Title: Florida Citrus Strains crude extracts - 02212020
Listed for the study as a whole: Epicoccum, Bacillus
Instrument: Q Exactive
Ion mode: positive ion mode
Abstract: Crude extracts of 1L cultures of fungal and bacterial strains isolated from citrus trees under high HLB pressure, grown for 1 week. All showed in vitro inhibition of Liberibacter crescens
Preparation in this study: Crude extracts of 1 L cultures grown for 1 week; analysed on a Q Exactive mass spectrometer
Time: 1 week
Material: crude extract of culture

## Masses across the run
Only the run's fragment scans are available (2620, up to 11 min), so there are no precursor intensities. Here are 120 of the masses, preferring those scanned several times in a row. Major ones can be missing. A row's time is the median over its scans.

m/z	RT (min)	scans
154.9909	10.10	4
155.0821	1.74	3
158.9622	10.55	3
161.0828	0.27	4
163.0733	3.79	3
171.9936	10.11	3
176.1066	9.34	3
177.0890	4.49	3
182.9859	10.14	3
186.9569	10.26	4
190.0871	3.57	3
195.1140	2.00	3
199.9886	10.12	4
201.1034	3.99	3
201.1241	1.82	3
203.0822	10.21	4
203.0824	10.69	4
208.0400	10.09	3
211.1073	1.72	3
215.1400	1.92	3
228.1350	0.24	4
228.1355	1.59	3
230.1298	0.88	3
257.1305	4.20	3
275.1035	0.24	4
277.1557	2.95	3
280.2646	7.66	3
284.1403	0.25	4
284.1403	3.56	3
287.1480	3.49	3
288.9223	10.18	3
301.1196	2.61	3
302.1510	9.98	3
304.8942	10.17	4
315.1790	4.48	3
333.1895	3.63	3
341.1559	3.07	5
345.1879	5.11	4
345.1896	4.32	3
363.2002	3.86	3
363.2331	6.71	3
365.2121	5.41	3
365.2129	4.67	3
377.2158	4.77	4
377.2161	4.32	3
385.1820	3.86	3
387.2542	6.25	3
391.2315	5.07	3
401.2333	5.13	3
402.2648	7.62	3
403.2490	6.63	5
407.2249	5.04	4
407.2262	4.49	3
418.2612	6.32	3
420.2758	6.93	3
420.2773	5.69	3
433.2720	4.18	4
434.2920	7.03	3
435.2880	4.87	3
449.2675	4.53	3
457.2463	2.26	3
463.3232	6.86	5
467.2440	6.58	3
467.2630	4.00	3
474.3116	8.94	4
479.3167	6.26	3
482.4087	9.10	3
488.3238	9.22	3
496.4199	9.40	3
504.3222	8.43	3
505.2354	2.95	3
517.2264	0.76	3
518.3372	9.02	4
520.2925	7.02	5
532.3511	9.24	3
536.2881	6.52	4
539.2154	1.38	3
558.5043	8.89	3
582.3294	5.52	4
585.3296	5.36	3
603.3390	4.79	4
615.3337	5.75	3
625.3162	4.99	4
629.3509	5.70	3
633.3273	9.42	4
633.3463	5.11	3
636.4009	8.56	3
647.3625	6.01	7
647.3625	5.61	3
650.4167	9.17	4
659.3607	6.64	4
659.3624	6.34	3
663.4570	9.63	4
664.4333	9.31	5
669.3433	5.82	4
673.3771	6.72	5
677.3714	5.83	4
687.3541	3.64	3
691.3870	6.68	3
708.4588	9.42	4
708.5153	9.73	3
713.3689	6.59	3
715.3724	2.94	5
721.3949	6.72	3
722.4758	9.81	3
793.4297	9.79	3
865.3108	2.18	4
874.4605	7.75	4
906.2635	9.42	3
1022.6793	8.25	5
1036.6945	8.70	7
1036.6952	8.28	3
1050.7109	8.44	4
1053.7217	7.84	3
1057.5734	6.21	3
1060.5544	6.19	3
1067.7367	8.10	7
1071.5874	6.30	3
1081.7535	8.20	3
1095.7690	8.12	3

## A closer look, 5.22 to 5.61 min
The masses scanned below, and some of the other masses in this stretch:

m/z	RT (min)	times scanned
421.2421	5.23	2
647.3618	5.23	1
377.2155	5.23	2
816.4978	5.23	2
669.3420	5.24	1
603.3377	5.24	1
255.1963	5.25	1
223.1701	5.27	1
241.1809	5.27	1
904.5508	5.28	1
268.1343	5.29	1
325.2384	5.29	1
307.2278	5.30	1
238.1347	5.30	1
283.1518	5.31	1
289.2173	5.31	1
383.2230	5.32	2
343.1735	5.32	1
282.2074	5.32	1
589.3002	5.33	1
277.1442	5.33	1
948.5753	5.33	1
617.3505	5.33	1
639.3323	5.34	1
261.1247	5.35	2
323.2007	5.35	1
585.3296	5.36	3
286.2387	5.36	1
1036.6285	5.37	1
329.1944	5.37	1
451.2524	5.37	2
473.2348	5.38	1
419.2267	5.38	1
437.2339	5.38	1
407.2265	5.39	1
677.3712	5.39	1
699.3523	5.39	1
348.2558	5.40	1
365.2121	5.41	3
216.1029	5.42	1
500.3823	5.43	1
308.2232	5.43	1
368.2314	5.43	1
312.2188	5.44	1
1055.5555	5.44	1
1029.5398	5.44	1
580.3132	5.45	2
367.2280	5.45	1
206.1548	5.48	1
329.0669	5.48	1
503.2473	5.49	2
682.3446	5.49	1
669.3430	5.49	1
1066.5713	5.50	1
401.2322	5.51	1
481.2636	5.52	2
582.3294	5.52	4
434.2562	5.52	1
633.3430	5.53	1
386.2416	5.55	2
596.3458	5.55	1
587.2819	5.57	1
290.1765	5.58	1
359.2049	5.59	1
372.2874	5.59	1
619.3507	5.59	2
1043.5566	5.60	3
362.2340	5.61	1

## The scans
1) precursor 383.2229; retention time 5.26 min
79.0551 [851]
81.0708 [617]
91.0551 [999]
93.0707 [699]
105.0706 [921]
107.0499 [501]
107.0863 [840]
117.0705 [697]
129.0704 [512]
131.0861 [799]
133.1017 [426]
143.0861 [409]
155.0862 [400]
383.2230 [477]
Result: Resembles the [M+H]+ spectrum of Bufarenogin (CC12CCC(O)CC1CCC1C2C(=O)C(O)C2(C)C(c3ccc(=O)oc3)CCC12O, m/z 417.2272); the precursor differs by -H2O2. 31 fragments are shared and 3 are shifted. Ion C24H31O4+, neutral C24H30O4. The link is tentative.
Assigned peaks: 79.0551 C6H7+; 81.0708 C6H9+; 91.0551 C7H7+; 93.0707 C7H9+; 105.0706 C8H9+; 107.0499 C7H7O+; 107.0863 C8H11+; 117.0705 C9H9+; 129.0704 C10H9+; 131.0861 C10H11+; 133.1017 C10H13+; 143.0861 C11H11+; 155.0862 C12H11+; 383.2230 C24H31O4+ precursor

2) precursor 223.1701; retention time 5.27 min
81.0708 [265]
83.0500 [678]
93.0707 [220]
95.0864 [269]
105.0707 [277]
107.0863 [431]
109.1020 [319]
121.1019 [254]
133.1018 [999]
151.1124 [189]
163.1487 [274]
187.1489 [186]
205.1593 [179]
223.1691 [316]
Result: Ion formula C14H23O2+; adduct and structure open. Confidence 1.00.
Assigned peaks: 81.0708 C6H9+; 83.0500 C5H7O+; 93.0707 C7H9+; 95.0864 C7H11+; 105.0707 C8H9+; 107.0863 C8H11+; 109.1020 C8H13+; 121.1019 C9H13+; 133.1018 C10H13+ loss of C4H10O2; 151.1124 C10H15O+ loss of C4H8O; 163.1487 C12H19+ loss of C2H4O2; 187.1489 C14H19+ loss of 2 H2O; 205.1593 C14H21O+ loss of H2O; 223.1691 C14H23O2+ precursor

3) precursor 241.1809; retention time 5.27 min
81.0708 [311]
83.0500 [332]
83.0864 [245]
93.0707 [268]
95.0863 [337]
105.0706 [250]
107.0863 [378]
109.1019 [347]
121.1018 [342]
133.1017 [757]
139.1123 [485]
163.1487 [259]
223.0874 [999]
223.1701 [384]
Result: Ion formula C14H25O3+; adduct and structure open. Confidence 0.99.
Assigned peaks: 81.0708 C6H9+; 83.0500 C5H7O+; 83.0864 C6H11+; 93.0707 C7H9+; 95.0863 C7H11+; 105.0706 C8H9+; 107.0863 C8H11+; 109.1019 C8H13+; 121.1018 C9H13+; 139.1123 C9H15O+; 163.1487 C12H19+ loss of C2H6O3; 223.1701 C14H23O2+ loss of H2O

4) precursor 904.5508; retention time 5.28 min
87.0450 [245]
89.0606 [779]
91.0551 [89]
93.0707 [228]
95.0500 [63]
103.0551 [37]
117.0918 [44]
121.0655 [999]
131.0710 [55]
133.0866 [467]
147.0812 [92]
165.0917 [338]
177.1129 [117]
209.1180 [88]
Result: Tentatively OCCOCCOCCOCCOCCOCCOCCOCCOCCOCCOCCOCCOCCOCCOCCOCCOCCOCCOc1ccccc1 (C42H78O19, [M+NH4]+). Confidence 0.64.
Assigned peaks: 87.0450 C4H7O2+; 89.0606 C4H9O2+; 91.0551 C7H7+; 93.0707 C7H9+; 95.0500 C6H7O+; 117.0918 C6H13O2+; 121.0655 C8H9O+; 131.0710 C6H11O3+; 133.0866 C6H13O3+; 147.0812 C10H11O+; 165.0917 C10H13O2+; 177.1129 C8H17O4+; 209.1180 C12H17O3+
Structure candidates for C42H78O19 [M+NH4]+, most likely first: OCCOCCOCCOCCOCCOCCOCCOCCOCCOCCOCCOCCOCCOCCOCCOCCOCCOCCOc1ccccc1: 0.64; not listed: 0.36

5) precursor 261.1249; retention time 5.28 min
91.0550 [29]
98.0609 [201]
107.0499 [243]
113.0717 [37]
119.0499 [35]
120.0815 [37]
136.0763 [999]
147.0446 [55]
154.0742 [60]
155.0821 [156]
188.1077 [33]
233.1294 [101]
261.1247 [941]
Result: C14H16N2O3, seen as [M+H]+. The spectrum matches cyclo(tyrosyl-prolyl), O=C1NC(Cc2ccc(O)cc2)C(=O)N2CCCC12 (MSI level 2).
Assigned peaks: 98.0609 C5H8NO+; 107.0499 C7H7O+ hydroxybenzyl; 113.0717 C5H9N2O+; 119.0499 C8H7O+; 136.0763 C8H10NO+ tyrosine immonium; 147.0446 C9H7O2+; 155.0821 C7H11N2O2+; 188.1077 C12H14NO+ loss of C2H3NO2; 233.1294 C13H17N2O2+ loss of CO; 261.1247 C14H17N2O3+ precursor

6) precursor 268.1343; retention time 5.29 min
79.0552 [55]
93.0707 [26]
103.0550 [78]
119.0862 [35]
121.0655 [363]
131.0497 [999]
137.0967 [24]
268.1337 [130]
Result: Ion formula C17H18NO2+; adduct and structure open. Confidence 1.00.
Assigned peaks: 79.0552 C6H7+; 103.0550 C8H7+; 121.0655 C8H9O+; 131.0497 C9H7O+; 268.1337 C17H18NO2+ precursor

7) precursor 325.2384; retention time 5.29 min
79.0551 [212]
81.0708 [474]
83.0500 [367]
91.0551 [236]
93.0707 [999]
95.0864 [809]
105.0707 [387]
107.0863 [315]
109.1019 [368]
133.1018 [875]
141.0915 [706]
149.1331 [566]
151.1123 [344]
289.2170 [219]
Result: Likely formula C19H32O4 ([M+H]+, ion C19H33O4+). Confidence 0.91.
Assigned peaks: 79.0551 C6H7+; 81.0708 C6H9+; 83.0500 C5H7O+; 91.0551 C7H7+; 93.0707 C7H9+; 95.0864 C7H11+; 105.0707 C8H9+; 107.0863 C8H11+; 109.1019 C8H13+; 133.1018 C10H13+; 141.0915 C8H13O2+; 149.1331 C11H17+; 151.1123 C10H15O+; 289.2170 C19H29O2+ loss of 2 H2O

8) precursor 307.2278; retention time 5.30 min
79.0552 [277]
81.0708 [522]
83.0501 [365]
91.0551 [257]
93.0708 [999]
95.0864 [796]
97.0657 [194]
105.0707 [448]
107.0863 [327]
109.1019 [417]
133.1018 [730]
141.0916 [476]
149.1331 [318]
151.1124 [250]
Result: Elutes with scan 7, and together they fit one molecule, C19H32O4, as [M+H]+ there and [M+H-H2O]+ here. Tentatively the lipid MG 16:3 (C19H32O4, [M+H-H2O]+). Confidence 0.56.
Assigned peaks: 79.0552 C6H7+; 81.0708 C6H9+; 83.0501 C5H7O+; 91.0551 C7H7+; 93.0708 C7H9+; 95.0864 C7H11+; 97.0657 C6H9O+; 105.0707 C8H9+; 107.0863 C8H11+; 109.1019 C8H13+; 133.1018 C10H13+; 141.0916 C8H13O2+; 149.1331 C11H17+; 151.1124 C10H15O+

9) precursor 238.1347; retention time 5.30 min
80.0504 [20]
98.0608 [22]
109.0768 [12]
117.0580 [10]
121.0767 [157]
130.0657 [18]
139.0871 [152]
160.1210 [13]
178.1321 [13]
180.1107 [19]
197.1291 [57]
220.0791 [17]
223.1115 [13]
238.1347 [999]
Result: Best ion formula, uncertain: C15H16N3+. The call may need more than this one scan.

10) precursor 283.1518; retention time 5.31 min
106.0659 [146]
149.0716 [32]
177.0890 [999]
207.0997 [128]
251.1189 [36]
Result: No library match. Formula: undetermined. Small ions: 106.0659 C7H8N+.

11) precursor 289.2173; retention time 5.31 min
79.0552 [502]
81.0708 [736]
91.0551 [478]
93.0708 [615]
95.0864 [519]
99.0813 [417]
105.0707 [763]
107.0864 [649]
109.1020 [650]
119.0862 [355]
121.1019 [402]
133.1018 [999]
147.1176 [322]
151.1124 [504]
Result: Elutes with scan 8, and together they fit one molecule, C19H32O4, as [M+H-H2O]+ there and [M+H-2H2O]+ here. From this scan alone: Level 3: C19H28O2 | [M+H]+ | Normethandrone or isomer | C1CC2C(=CC1=O)CCC1C2CCC2(C)C1CCC2(C)O Could also be Trestolone (CC1C=C2CC(=O)CCC2C2CCC3(C)C(O)CCC3C12).
Assigned peaks: 79.0552 C6H7+; 81.0708 C6H9+; 91.0551 C7H7+; 93.0708 C7H9+; 95.0864 C7H11+; 105.0707 C8H9+; 107.0864 C8H11+; 109.1020 C8H13+; 119.0862 C9H11+; 121.1019 C9H13+; 133.1018 C10H13+; 147.1176 C11H15+

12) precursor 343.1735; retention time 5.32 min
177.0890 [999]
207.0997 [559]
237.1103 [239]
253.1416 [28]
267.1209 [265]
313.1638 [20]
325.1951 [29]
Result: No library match. Tentative formulas, best first: C15H28NaO7+, score 0.22.

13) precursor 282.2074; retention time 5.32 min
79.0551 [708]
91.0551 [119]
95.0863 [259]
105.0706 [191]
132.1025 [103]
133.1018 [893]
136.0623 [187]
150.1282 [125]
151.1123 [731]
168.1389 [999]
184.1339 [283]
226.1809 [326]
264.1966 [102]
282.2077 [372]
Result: Likely formula C16H27NO3 ([M+H]+, ion C16H28NO3+). Confidence 0.84.
Assigned peaks: 79.0551 C6H7+; 91.0551 C7H7+; 95.0863 C7H11+; 105.0706 C8H9+; 132.1025 C6H14NO2+; 133.1018 C10H13+; 150.1282 C10H16N+; 151.1123 C10H15O+; 168.1389 C10H18NO+; 184.1339 C10H18NO2+ loss of C6H10O; 226.1809 C13H24NO2+ loss of C3H4O; 264.1966 C16H26NO2+ loss of H2O; 282.2077 C16H28NO3+ precursor

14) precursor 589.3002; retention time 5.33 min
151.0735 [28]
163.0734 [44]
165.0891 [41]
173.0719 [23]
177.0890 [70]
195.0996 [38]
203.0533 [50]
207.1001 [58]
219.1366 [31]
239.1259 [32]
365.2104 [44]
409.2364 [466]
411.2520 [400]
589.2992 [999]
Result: Best ion formula, uncertain: C30H46NaO10+. Confidence 0.63.
Assigned peaks: 151.0735 C7H12NaO2+; 163.0734 C8H12NaO2+; 165.0891 C8H14NaO2+; 177.0890 C9H14NaO2+; 195.0996 C9H16NaO3+; 203.0533 C6H12NaO6+; 207.1001 C10H16NaO3+; 219.1366 C12H20NaO2+; 239.1259 C11H20NaO4+; 365.2104 C22H30NaO3+; 409.2364 C24H34NaO4+; 411.2520 C24H36NaO4+; 589.2992 C30H46NaO10+ precursor

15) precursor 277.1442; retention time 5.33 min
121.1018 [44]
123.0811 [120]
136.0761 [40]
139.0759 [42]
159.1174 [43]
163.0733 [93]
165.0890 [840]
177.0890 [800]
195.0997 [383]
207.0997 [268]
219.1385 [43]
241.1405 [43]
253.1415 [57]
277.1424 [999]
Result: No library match. Formula: undetermined. Small ions: 159.1174 C12H15+, 123.0811 C8H11O+, 121.1018 C9H13+.

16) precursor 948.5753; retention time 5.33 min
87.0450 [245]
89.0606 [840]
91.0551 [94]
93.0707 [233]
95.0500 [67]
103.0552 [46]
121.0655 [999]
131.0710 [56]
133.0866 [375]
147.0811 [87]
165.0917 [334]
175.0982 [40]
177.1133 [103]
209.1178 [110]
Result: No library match. Formula: undetermined. Small ions: 133.0866 C6H13O3+, 131.0710 C6H11O3+, 121.0655 C8H9O+, 95.0500 C6H7O+, 93.0707 C7H9+, 91.0551 C7H7+, 89.0606 C4H9O2+, 87.0450 C4H7O2+.

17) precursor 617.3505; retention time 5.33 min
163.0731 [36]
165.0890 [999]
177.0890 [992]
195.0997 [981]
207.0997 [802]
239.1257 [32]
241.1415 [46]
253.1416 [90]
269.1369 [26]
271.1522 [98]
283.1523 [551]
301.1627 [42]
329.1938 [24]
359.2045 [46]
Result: Best ion formula, uncertain: C23H45N12O8+. Confidence 0.60.
Assigned peaks: 165.0890 C6H9N6+; 177.0890 C7H9N6+; 195.0997 C7H11N6O+; 207.0997 C8H11N6O+; 359.2045 C14H27N6O5+
Structure candidates for C23H44N12O8 [M+H]+, most likely first: COCN(COC)c1nc(NCNc2nc(N(COC)COC)nc(N(COC)COC)n2)nc(N(COC)COC)n1: 0.21; not listed: 0.79

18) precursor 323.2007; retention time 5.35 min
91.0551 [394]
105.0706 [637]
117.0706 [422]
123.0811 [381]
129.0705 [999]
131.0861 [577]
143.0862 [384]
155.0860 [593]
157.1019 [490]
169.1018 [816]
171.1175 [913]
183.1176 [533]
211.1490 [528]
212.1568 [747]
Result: Ion formula C22H27O2+; adduct and structure open. Confidence 1.00.
Assigned peaks: 91.0551 C7H7+; 105.0706 C8H9+; 117.0706 C9H9+; 123.0811 C8H11O+; 129.0705 C10H9+; 131.0861 C10H11+; 143.0862 C11H11+; 155.0860 C12H11+; 157.1019 C12H13+; 169.1018 C13H13+; 171.1175 C13H15+; 183.1176 C14H15+; 211.1490 C16H19+; 212.1568 C16H20+•

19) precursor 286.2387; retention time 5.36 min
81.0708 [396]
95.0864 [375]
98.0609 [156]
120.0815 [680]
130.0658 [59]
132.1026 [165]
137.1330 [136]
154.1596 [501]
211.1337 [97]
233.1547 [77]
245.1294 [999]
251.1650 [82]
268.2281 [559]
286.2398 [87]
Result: Ion formula C16H32NO3+; adduct and structure open. Confidence 0.91.
Assigned peaks: 81.0708 C6H9+; 95.0864 C7H11+; 98.0609 C5H8NO+; 120.0815 C8H10N+; 132.1026 C6H14NO2+; 137.1330 C10H17+; 154.1596 C10H20N+; 268.2281 C16H30NO2+ loss of H2O; 286.2398 C16H32NO3+ precursor

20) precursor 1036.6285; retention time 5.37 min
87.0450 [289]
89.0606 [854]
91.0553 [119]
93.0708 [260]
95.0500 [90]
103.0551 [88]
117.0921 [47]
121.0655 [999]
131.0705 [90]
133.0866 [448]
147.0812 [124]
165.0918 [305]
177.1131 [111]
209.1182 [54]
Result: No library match. Formula: undetermined. Small ions: 133.0866 C6H13O3+, 121.0655 C8H9O+, 103.0551 C8H7+, 95.0500 C6H7O+, 93.0708 C7H9+, 91.0553 C7H7+, 89.0606 C4H9O2+, 87.0450 C4H7O2+.

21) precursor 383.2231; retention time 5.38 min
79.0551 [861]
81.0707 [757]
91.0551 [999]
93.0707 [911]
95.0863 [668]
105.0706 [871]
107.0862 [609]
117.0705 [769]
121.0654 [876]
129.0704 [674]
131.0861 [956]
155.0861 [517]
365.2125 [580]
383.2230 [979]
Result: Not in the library, but it fragments like Bufarenogin (CC12CCC(O)CC1CCC1C2C(=O)C(O)C2(C)C(c3ccc(=O)oc3)CCC12O) offset by -34.0055 = -H2O2. (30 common, 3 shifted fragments) Formula C24H30O4, [M+H]+. Treat the relationship as a lead only.
Assigned peaks: 79.0551 C6H7+; 81.0707 C6H9+; 91.0551 C7H7+; 93.0707 C7H9+; 95.0863 C7H11+; 105.0706 C8H9+; 107.0862 C8H11+; 117.0705 C9H9+; 121.0654 C8H9O+; 129.0704 C10H9+; 131.0861 C10H11+; 155.0861 C12H11+; 365.2125 C24H29O3+ loss of H2O; 383.2230 C24H31O4+ precursor

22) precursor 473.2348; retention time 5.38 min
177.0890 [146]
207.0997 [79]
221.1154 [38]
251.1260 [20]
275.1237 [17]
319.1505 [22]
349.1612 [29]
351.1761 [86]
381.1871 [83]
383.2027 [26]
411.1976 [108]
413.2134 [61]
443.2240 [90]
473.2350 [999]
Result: Best ion formula, uncertain: C17H34N6NaO8+. Confidence 0.67.
Assigned peaks: 381.1871 C14H26N6NaO5+ loss of C3H8O3; 383.2027 C14H28N6NaO5+ loss of C3H6O3; 411.1976 C15H28N6NaO6+ loss of C2H6O2; 413.2134 C15H30N6NaO6+ loss of C2H4O2; 443.2240 C16H32N6NaO7+ loss of CH2O; 473.2350 C17H34N6NaO8+ precursor

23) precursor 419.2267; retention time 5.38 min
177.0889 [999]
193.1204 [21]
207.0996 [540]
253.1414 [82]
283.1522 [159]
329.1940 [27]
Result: Tentatively COCN(COC)c1nc(N(COC)COC)nc(N(COC)COC(C)=O)n1 (C16H30N6O7, [M+H]+). Confidence 0.50.
Assigned peaks: 177.0889 C7H9N6+; 207.0996 C8H11N6O+
Structure candidates for C16H30N6O7 [M+H]+, most likely first: COCN(COC)c1nc(N(COC)COC)nc(N(COC)COC(C)=O)n1: 0.50; not listed: 0.50

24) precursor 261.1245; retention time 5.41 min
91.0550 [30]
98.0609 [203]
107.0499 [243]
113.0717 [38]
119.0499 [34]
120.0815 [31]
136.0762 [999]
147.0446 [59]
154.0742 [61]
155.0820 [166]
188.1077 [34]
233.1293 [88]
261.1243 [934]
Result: cyclo(tyrosyl-prolyl), C14H16N2O3, [M+H]+, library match (level 2). SMILES O=C1NC(Cc2ccc(O)cc2)C(=O)N2CCCC12.
Assigned peaks: 98.0609 C5H8NO+; 107.0499 C7H7O+ hydroxybenzyl; 113.0717 C5H9N2O+; 119.0499 C8H7O+; 136.0762 C8H10NO+ tyrosine immonium; 147.0446 C9H7O2+; 155.0820 C7H11N2O2+; 188.1077 C12H14NO+ loss of C2H3NO2; 233.1293 C13H17N2O2+ loss of CO; 261.1243 C14H17N2O3+ precursor

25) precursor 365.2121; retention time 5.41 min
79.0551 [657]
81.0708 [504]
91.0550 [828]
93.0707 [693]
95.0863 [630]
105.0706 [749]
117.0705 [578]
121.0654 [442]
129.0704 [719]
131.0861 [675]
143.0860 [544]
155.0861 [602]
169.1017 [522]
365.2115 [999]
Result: Ion formula C24H29O3+; adduct and structure open. May be an in-source fragment. Confidence 1.00.
Assigned peaks: 79.0551 C6H7+; 81.0708 C6H9+; 91.0550 C7H7+; 93.0707 C7H9+; 95.0863 C7H11+; 105.0706 C8H9+; 117.0705 C9H9+; 121.0654 C8H9O+; 129.0704 C10H9+; 131.0861 C10H11+; 143.0860 C11H11+; 155.0861 C12H11+; 169.1017 C13H13+; 365.2115 C24H29O3+ precursor

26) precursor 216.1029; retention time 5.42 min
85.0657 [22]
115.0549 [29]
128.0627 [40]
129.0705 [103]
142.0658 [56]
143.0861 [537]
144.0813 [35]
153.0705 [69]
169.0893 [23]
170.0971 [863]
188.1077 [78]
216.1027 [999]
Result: Likely formula C13H13NO2 ([M+H]+, ion C13H14NO2+). Confidence 0.86.
Assigned peaks: 129.0705 C10H9+ loss of C3H5NO2; 142.0658 C10H8N+ loss of C3H6O2; 143.0861 C11H11+ loss of C2H3NO2; 144.0813 C10H10N+ loss of C3H4O2; 153.0705 C12H9+ loss of CH5NO2; 170.0971 C12H12N+ loss of CH2O2; 188.1077 C12H14NO+ loss of CO; 216.1027 C13H14NO2+ precursor

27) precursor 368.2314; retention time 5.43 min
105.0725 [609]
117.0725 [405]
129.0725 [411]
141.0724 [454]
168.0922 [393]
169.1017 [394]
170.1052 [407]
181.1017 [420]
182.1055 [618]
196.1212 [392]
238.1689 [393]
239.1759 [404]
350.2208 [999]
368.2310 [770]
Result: Ion formula C24H31O3+; adduct and structure open. The selected precursor is its M+1 isotope peak.

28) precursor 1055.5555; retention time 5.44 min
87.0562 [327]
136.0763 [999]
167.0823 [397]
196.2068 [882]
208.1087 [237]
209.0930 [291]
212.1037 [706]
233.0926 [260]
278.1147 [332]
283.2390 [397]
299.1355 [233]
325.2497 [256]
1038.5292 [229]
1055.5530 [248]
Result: Tentatively Subtulene A, CC(C)CCCC=CCCCCC1CC(=O)NC(CC(N)=O)C(=O)NC(Cc2ccc(O)cc2)C(=O)NC(CC(N)=O)C(=O)NC(CCC(N)=O)C(=O)N2CCCC2C(=O)NC(CC(N)=O)C(=O)NC(CO)C(=O)N1 or a related isomer (C49H74N12O14, [M+H]+). Confidence 0.51.
Assigned peaks: 87.0562 C3H7N2O+; 136.0763 C8H10NO+; 167.0823 C8H11N2O2+; 196.2068 C13H26N+; 208.1087 C10H14N3O2+; 209.0930 C10H13N2O3+; 212.1037 C9H14N3O3+; 233.0926 C12H13N2O3+; 278.1147 C13H16N3O4+; 283.2390 C16H31N2O2+; 325.2497 C18H33N2O3+; 1038.5292 C49H72N11O14+ loss of NH3; 1055.5530 C49H75N12O14+ precursor
Structure candidates for C49H74N12O14 [M+H]+, most likely first: Subtulene A, CC(C)CCCC=CCCCCC1CC(=O)NC(CC(N)=O)C(=O)NC(Cc2ccc(O)cc2)C(=O)NC(CC(N)=O)C(=O)NC(CCC(N)=O)C(=O)N2CCCC2C(=O)NC(CC(N)=O)C(=O)NC(CO)C(=O)N1: 0.31; not listed: 0.69

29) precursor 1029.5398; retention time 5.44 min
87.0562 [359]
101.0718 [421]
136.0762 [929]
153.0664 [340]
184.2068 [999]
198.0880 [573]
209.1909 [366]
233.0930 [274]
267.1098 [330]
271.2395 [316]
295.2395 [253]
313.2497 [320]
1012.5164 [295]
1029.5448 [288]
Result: Best ion formula, uncertain: C47H73N12O14+. Confidence 0.58.
Assigned peaks: 87.0562 C3H7N2O+; 101.0718 C4H9N2O+; 136.0762 C8H10NO+; 153.0664 C7H9N2O2+; 184.2068 C12H26N+; 198.0880 C8H12N3O3+; 209.1909 C14H25O+; 233.0930 C12H13N2O3+; 271.2395 C15H31N2O2+; 295.2395 C17H31N2O2+; 313.2497 C17H33N2O3+; 1012.5164 C47H70N11O14+ loss of NH3; 1029.5448 C47H73N12O14+ precursor
Structure candidates for C47H72N12O14 [M+H]+, most likely first: Mixirin C, CCC(C)CCCCCCC1CC(=O)NC(CC(N)=O)C(=O)NC(Cc2ccc(O)cc2)C(=O)NC(CC(N)=O)C(=O)NC(CCC(N)=O)C(=O)NC(CO)C(=O)NC(CC(N)=O)C(=O)N2CCCC2C(=O)N1: 0.10; not listed: 0.90

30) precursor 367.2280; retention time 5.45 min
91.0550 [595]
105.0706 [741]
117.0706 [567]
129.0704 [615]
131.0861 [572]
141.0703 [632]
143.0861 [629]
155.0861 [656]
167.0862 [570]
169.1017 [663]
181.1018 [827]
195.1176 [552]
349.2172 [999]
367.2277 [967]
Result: Ion formula C24H31O3+; adduct and structure open. Confidence 1.00.
Assigned peaks: 91.0550 C7H7+; 105.0706 C8H9+; 117.0706 C9H9+; 129.0704 C10H9+; 131.0861 C10H11+; 141.0703 C11H9+; 143.0861 C11H11+; 155.0861 C12H11+; 167.0862 C13H11+; 169.1017 C13H13+; 181.1018 C14H13+; 195.1176 C15H15+; 349.2172 C24H29O2+ loss of H2O; 367.2277 C24H31O3+ precursor

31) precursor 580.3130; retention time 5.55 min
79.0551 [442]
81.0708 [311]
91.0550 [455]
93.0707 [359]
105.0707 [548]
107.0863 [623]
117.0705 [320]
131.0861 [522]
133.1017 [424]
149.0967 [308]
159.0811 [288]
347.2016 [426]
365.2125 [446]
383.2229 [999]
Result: Ion formula C30H46NO10+; adduct and structure open. Confidence 0.90.
Assigned peaks: 79.0551 C6H7+; 81.0708 C6H9+; 91.0550 C7H7+; 93.0707 C7H9+; 105.0707 C8H9+; 107.0863 C8H11+; 117.0705 C9H9+; 131.0861 C10H11+; 133.1017 C10H13+; 149.0967 C10H13O+; 159.0811 C11H11O+; 383.2229 C24H31O4+

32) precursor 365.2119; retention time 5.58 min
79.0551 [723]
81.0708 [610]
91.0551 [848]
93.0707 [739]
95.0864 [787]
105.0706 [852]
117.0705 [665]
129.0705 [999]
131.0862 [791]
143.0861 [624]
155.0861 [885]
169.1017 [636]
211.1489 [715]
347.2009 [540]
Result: Ion formula C24H29O3+; adduct and structure open. May be an in-source fragment. Confidence 1.00.
Assigned peaks: 79.0551 C6H7+; 81.0708 C6H9+; 91.0551 C7H7+; 93.0707 C7H9+; 95.0864 C7H11+; 105.0706 C8H9+; 117.0705 C9H9+; 129.0705 C10H9+; 131.0862 C10H11+; 143.0861 C11H11+; 155.0861 C12H11+; 169.1017 C13H13+; 211.1489 C16H19+; 347.2009 C24H27O2+ loss of H2O

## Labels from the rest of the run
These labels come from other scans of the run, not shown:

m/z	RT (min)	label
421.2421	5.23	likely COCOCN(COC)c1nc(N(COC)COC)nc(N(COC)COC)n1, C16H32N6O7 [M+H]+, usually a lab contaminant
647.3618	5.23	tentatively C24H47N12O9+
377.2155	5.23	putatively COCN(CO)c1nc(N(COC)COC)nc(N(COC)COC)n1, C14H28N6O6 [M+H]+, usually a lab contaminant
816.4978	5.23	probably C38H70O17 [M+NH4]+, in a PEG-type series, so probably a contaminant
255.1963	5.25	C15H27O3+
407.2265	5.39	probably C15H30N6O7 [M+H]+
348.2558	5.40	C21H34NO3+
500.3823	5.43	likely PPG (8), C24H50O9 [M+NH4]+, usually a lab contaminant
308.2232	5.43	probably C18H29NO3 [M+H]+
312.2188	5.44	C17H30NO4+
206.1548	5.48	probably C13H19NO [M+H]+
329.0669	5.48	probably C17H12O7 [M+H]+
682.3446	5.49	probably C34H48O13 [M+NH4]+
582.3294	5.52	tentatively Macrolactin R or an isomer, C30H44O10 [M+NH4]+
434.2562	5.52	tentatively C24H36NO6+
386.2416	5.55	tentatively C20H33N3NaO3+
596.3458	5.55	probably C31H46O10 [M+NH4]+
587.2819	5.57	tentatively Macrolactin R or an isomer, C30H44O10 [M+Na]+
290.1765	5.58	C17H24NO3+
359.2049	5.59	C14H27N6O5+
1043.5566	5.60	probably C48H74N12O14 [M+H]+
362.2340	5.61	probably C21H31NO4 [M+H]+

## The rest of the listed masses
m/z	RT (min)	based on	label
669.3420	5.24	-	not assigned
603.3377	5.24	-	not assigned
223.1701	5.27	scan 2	C14H23O2+
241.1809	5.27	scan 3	C14H25O3+
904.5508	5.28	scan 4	tentatively OCCOCCOCCOCCOCCOCCOCCOCCOCCOCCOCCOCCOCCOCCOCCOCCOCCOCCOc1ccccc1, C42H78O19 [M+NH4]+, usually a lab contaminant
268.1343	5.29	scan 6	C17H18NO2+
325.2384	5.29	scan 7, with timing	probably [M+H]+ of the molecule that gives 307.2278 (tentatively MG 16:3)
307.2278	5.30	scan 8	tentatively MG 16:3, C19H32O4 [M+H-H2O]+
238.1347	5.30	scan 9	tentatively C15H16N3+
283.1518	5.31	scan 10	not assigned
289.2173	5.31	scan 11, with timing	tentatively Normethandrone or an isomer, C19H28O2 [M+H]+, though it may just be [M+H-2H2O]+ of the molecule that gives 307.2278 (tentatively MG 16:3)
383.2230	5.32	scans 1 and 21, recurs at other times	probably C24H30O4 [M+H]+ (perhaps background, or a peak's tail)
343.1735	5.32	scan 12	not assigned
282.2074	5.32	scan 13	probably C16H27NO3 [M+H]+
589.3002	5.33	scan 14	tentatively C30H46NaO10+
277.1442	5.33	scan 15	not assigned
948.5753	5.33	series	probably a PEG-type polymer or detergent, one of a series with steps of C2H4O
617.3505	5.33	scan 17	tentatively C23H45N12O8+
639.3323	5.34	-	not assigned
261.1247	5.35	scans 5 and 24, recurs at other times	putatively cyclo(tyrosyl-prolyl), C14H16N2O3 [M+H]+ (perhaps background, or a peak's tail)
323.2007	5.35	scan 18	C22H27O2+
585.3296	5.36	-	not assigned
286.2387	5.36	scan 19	C16H32NO3+
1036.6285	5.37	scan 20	not assigned
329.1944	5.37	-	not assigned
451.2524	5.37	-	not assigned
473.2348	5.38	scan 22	tentatively C17H34N6NaO8+
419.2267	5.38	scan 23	tentatively COCN(COC)c1nc(N(COC)COC)nc(N(COC)COC(C)=O)n1, C16H30N6O7 [M+H]+
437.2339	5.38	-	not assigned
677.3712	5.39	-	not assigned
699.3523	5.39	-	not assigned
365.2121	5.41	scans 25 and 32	C24H29O3+
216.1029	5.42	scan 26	probably C13H13NO2 [M+H]+
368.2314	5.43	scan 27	perhaps an isotope peak of C24H31O3+
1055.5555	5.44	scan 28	tentatively Subtulene A or an isomer, C49H74N12O14 [M+H]+
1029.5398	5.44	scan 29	tentatively C47H73N12O14+
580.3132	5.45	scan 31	C30H46NO10+
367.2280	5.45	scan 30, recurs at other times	C24H31O3+ (perhaps background, or a peak's tail)
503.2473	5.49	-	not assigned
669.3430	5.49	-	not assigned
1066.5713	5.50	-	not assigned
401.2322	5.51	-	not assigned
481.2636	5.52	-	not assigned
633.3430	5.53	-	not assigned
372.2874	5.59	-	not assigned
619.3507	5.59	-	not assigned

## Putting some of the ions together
- At 5.30 min, 2 masses probably come from one molecule, tentatively MG 16:3 (C19H32O4): 307.2278 [M+H-H2O]+ and 325.2384 [M+H]+.